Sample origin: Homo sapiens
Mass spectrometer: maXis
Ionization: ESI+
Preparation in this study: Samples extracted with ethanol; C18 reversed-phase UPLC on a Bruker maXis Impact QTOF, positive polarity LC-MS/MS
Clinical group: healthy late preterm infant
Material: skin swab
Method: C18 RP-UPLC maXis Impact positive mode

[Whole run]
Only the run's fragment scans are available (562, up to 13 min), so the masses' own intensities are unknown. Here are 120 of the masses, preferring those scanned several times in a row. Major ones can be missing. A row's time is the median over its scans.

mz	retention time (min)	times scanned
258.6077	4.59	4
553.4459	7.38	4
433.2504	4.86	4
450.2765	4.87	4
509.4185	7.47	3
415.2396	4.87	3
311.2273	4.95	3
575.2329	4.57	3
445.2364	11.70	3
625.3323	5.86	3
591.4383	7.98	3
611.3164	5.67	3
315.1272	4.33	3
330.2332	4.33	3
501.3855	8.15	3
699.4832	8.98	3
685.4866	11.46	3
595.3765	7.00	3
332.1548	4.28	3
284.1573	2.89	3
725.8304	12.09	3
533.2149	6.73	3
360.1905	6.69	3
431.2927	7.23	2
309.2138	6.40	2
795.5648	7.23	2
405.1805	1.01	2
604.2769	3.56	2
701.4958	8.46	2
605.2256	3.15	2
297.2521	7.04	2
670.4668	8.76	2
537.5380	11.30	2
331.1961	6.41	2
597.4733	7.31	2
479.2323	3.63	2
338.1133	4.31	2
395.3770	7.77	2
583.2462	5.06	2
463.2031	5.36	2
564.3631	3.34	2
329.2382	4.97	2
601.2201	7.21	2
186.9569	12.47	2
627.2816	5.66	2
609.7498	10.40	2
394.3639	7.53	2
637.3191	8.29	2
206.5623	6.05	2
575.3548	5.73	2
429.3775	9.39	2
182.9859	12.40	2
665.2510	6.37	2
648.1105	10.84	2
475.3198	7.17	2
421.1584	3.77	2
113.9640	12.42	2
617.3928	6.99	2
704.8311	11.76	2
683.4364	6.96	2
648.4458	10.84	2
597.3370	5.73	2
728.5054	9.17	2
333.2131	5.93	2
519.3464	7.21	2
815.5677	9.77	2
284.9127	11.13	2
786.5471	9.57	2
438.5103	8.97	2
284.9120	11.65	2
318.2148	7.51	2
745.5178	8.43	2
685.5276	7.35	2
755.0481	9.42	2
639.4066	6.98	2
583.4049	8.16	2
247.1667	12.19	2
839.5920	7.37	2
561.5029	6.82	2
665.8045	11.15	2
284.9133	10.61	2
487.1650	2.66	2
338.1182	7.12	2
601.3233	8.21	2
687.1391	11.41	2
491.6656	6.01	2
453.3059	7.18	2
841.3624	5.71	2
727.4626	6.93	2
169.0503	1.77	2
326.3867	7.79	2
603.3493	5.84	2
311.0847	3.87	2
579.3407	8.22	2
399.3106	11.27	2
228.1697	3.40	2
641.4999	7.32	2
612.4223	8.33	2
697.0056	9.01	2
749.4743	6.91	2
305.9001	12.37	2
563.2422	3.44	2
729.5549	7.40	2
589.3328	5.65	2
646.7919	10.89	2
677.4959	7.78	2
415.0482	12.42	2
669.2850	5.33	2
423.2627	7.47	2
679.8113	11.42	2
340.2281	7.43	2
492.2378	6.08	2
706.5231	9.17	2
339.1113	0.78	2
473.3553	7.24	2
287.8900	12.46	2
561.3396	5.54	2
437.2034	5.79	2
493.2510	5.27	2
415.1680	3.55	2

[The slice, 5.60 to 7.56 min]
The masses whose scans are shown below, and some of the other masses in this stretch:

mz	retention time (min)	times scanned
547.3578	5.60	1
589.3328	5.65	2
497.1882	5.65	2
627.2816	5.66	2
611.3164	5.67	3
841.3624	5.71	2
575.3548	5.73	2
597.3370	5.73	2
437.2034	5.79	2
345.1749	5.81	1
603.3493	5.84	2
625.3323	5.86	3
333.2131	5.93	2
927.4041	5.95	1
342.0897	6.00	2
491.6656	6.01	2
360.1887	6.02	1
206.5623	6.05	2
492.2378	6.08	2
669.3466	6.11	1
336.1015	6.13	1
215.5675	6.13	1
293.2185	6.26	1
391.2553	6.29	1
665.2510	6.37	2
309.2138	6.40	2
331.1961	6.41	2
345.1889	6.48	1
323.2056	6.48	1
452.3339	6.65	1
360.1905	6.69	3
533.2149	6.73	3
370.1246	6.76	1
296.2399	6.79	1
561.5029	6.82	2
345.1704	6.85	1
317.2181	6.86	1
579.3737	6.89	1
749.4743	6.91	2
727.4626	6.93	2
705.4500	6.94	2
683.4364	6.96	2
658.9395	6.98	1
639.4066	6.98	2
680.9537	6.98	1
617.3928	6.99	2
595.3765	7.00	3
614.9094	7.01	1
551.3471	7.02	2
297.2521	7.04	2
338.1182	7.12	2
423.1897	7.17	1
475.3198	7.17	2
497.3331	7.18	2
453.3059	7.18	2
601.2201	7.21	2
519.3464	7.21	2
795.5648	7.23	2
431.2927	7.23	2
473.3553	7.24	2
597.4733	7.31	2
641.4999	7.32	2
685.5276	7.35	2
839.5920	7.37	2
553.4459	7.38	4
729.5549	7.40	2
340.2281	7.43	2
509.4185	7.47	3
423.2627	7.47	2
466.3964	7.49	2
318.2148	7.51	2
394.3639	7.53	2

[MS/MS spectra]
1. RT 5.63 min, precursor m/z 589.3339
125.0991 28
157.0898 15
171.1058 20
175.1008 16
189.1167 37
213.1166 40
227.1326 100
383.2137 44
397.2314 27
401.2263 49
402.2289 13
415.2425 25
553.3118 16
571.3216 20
Precursor loses H2O to 571.3216, 2 H2O to 553.3118.

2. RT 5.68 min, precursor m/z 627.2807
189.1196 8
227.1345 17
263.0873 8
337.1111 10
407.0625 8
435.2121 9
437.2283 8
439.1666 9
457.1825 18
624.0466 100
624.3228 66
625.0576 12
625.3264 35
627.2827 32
Best ion formula, uncertain: C29H48KO12+. Another ion of the same compound would help confirm this. Much of the strong signal is not assigned to this ion.

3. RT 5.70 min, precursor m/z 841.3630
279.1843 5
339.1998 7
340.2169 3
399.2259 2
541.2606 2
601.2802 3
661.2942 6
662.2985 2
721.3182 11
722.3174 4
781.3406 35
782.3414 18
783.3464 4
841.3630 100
Precursor loses C2H4O2 to 781.3406, C6H12O6 to 661.2942.

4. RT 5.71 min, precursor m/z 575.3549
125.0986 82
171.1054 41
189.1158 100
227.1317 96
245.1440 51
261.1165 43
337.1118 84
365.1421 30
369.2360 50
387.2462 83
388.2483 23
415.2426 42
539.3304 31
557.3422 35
Precursor loses H2O to 557.3422, 2 H2O to 539.3304. Best ion formula, uncertain: C28H51N2O10+. The call may need more than this one scan. (p = 0.52)

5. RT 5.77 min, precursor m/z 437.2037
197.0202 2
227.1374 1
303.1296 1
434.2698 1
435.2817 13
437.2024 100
The ion is C23H30N2NaO5+. Another ion of the same compound would help confirm this.

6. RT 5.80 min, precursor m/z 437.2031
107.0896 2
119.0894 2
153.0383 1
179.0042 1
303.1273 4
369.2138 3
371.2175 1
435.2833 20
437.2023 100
Best ion formula, uncertain: C23H30N2NaO5+. Another ion of the same compound would help confirm this.

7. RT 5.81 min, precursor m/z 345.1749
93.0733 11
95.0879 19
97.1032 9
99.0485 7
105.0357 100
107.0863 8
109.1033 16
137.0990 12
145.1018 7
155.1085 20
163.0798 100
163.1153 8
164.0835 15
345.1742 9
Small ions: 155.1085 C9H15O2+, 109.1033 C8H13+, 107.0863 C8H11+, 97.1032 C7H13+.

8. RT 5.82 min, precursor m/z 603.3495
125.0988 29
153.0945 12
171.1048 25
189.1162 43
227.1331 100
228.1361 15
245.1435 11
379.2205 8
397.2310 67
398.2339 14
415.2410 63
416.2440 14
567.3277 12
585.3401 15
Precursor loses H2O to 585.3401, 2 H2O to 567.3277.

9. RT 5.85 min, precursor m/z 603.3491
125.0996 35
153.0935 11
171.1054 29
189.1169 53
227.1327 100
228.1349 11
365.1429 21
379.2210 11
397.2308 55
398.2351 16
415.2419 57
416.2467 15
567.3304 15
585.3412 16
Precursor loses H2O to 585.3412, 2 H2O to 567.3304.

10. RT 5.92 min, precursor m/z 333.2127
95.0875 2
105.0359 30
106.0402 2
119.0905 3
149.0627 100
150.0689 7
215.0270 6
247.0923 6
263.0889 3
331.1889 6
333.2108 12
Ranked ion formulas (unconfirmed): C17H33O4S+ 0.14.

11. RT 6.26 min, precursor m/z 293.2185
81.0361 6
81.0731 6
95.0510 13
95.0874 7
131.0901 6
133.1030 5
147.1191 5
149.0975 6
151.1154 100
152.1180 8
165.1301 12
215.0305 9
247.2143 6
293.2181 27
Small ions: 95.0874 C7H11+.

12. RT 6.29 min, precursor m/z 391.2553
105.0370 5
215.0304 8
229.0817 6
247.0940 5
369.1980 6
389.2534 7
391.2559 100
Best ion formula, uncertain: C20H36N2NaO4+. Another ion of the same compound would help confirm this.

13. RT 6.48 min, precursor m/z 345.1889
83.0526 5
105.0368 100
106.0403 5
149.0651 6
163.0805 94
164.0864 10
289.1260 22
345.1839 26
Precursor loses C4H8 to 289.1260. Ranked ion formulas (unconfirmed): C21H29O2S+ 0.15.

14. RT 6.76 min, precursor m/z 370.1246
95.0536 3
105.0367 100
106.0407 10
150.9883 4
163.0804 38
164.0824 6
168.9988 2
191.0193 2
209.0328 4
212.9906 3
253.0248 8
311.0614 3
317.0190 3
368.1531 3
Unknown.

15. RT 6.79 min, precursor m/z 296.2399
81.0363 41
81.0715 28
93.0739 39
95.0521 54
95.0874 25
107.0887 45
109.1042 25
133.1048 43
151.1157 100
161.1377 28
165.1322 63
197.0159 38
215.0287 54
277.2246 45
Small ions: 95.0874 C7H11+, 81.0715 C6H9+.

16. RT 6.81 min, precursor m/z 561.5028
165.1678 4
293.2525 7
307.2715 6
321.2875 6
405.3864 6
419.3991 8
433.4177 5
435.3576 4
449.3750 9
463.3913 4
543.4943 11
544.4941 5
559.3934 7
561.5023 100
Precursor loses H2O to 543.4943. Ranked ion formulas (unconfirmed): C35H65N2O3+ 0.66. If right, neutral C35H64N2O3, [M+H]+.

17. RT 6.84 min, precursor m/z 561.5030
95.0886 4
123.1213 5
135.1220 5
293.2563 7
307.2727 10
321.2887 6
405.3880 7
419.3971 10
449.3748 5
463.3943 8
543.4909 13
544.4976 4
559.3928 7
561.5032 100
Precursor loses H2O to 543.4909. Ranked ion formulas (unconfirmed): C35H65N2O3+ 0.41.

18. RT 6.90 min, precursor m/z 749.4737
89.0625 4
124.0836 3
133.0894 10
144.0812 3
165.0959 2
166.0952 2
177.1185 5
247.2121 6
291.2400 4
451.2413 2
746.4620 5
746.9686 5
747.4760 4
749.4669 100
Not annotated.

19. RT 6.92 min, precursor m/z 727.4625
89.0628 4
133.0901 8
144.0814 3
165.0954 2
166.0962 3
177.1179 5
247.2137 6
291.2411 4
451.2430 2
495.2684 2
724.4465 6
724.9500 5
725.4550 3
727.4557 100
Best ion formula, uncertain: C37H68NaO12+. Another ion of the same compound would help confirm this.

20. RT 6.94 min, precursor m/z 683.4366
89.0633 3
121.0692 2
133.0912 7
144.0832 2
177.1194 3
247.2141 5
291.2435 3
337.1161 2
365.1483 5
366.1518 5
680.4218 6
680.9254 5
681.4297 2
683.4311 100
Best ion formula, uncertain: C35H64NaO11+. This scan alone may not settle the call.

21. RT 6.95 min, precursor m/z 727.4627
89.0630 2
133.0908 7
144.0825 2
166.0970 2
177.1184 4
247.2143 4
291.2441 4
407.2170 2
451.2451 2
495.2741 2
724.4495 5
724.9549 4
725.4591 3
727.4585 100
Best ion formula, uncertain: C37H68NaO12+. Another ion of the same compound would help confirm this.

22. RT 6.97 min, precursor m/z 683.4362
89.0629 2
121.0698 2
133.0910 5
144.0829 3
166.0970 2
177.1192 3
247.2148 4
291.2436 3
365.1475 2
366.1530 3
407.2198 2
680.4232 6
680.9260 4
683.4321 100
Best ion formula, uncertain: C35H64NaO11+. This scan alone may not settle the call.

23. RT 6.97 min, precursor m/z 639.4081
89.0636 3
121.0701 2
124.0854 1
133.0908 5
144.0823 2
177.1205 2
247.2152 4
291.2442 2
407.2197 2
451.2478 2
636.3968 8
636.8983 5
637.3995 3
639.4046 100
Best ion formula, uncertain: C33H60NaO10+. This scan alone may not settle the call.

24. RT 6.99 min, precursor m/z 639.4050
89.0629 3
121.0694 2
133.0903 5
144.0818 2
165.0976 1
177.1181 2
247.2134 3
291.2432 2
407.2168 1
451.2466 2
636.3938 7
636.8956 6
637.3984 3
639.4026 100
Best ion formula, uncertain: C33H60NaO10+. This scan alone may not settle the call.

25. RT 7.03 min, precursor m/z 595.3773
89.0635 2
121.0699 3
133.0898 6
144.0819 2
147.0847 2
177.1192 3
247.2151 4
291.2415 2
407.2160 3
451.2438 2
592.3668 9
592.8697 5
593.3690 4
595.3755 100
Best ion formula, uncertain: C31H56NaO9+. This scan alone may not settle the call.

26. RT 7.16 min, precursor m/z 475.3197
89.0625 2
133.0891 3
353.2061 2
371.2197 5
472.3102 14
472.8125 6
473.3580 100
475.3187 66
Best ion formula, uncertain: C27H43N2O5+. The call may need more than this one scan.

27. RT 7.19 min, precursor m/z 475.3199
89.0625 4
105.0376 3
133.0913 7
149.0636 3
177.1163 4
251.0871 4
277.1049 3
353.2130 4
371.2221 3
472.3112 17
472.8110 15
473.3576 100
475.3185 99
Best ion formula, uncertain: C27H43N2O5+. The call may need more than this one scan. Much of the strong signal is not assigned to this ion.

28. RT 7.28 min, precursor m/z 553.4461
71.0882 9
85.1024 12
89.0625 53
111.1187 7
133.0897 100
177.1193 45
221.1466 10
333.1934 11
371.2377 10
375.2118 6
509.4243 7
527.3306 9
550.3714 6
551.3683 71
Best ion formula, uncertain: C28H61N2O8+. Another ion of the same compound would help confirm this. Much of the strong signal is not assigned to this ion.

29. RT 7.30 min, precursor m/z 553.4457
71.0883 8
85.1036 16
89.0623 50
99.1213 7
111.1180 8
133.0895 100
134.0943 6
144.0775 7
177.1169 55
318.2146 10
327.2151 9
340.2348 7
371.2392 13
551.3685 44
Best ion formula, uncertain: C28H61N2O8+. Another ion of the same compound would help confirm this. (p = 0.83)

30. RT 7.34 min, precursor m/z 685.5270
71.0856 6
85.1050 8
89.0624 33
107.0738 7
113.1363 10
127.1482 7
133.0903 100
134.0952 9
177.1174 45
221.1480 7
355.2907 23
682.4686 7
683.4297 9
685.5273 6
Small ions: 127.1482 C9H19+, 71.0856 C5H11+.

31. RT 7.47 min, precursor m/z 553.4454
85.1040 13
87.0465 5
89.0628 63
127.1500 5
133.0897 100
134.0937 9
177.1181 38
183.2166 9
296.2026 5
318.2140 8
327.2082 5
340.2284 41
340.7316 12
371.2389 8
Best ion formula, uncertain: C28H61N2O8+. Another ion of the same compound would help confirm this. Much of the strong signal is not assigned to this ion.

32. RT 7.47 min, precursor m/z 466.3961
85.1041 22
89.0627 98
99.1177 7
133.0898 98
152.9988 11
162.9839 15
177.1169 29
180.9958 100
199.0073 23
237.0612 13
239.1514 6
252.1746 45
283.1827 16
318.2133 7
Small ions: 99.1177 C7H15+.

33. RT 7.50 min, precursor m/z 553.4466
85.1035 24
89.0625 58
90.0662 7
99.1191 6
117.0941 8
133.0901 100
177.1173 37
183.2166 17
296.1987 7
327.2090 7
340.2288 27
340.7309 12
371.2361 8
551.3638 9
Best ion formula, uncertain: C28H61N2O8+. Another ion of the same compound would help confirm this. Much of the strong signal is not assigned to this ion.

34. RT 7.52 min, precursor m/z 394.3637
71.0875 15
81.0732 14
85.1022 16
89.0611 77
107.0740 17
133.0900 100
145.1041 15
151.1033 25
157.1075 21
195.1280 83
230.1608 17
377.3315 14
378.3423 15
Small ions: 89.0611 C4H9O2+, 85.1022 C6H13+, 71.0875 C5H11+.

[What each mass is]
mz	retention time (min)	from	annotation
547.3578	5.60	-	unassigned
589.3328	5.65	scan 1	unassigned
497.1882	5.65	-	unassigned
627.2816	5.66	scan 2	tentatively C29H48KO12+ (the spectrum may be mixed)
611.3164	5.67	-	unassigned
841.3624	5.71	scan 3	unassigned
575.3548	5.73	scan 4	tentatively C28H51N2O10+
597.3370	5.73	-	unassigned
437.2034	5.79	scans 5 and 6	probably C23H30N2NaO5+
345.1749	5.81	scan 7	unassigned
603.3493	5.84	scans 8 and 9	unassigned
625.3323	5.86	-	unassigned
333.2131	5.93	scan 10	unassigned
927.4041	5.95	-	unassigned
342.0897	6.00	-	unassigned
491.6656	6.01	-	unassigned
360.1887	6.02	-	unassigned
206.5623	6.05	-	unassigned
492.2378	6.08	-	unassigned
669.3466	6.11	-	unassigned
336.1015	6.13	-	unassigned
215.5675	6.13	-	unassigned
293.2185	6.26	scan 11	unassigned
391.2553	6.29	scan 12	tentatively C20H36N2NaO4+
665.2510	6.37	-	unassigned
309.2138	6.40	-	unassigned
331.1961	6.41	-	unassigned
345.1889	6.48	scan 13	unassigned
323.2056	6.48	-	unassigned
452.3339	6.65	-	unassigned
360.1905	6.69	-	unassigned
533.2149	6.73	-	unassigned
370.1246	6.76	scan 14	unassigned
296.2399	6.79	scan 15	unassigned
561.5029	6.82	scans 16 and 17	unassigned
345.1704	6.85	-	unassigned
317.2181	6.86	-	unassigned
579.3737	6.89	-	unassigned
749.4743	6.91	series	probably an ethoxylated polymer, in a series 44.026 Da apart in neutral mass
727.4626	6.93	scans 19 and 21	tentatively C37H68NaO12+, in a PEG-type series, so probably a contaminant
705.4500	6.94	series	probably an ethoxylated polymer, in a series 44.026 Da apart in neutral mass
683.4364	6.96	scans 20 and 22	tentatively C35H64NaO11+, in a PEG-type series, so probably a contaminant
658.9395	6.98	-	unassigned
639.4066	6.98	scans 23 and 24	tentatively C33H60NaO10+, in a PEG-type series, so probably a contaminant
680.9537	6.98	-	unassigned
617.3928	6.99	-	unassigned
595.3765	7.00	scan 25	tentatively C31H56NaO9+, in a PEG-type series, so probably a contaminant
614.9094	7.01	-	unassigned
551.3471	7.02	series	probably an ethoxylated polymer, in a series 44.026 Da apart in neutral mass
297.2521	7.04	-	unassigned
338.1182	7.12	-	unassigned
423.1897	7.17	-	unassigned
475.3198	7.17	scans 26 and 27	tentatively C27H43N2O5+
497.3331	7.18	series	probably an ethoxylated polymer, in a series 44.026 Da apart in neutral mass
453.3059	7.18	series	probably an ethoxylated polymer, in a series 44.026 Da apart in neutral mass
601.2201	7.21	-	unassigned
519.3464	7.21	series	probably an ethoxylated polymer, in a series 44.026 Da apart in neutral mass
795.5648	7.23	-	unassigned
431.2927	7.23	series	probably an ethoxylated polymer, in a series 44.026 Da apart in neutral mass
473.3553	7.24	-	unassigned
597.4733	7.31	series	probably an ethoxylated polymer, in a series 44.026 Da apart in neutral mass
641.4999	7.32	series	probably an ethoxylated polymer, in a series 44.026 Da apart in neutral mass
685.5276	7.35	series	probably an ethoxylated polymer, in a series 44.026 Da apart in neutral mass
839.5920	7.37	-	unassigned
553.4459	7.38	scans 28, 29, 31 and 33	tentatively C28H61N2O8+ (the spectrum may be mixed)
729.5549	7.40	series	probably an ethoxylated polymer, in a series 44.026 Da apart in neutral mass
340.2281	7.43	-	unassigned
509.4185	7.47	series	probably an ethoxylated polymer, in a series 44.026 Da apart in neutral mass
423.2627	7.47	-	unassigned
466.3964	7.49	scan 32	unassigned
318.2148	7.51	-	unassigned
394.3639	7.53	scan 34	unassigned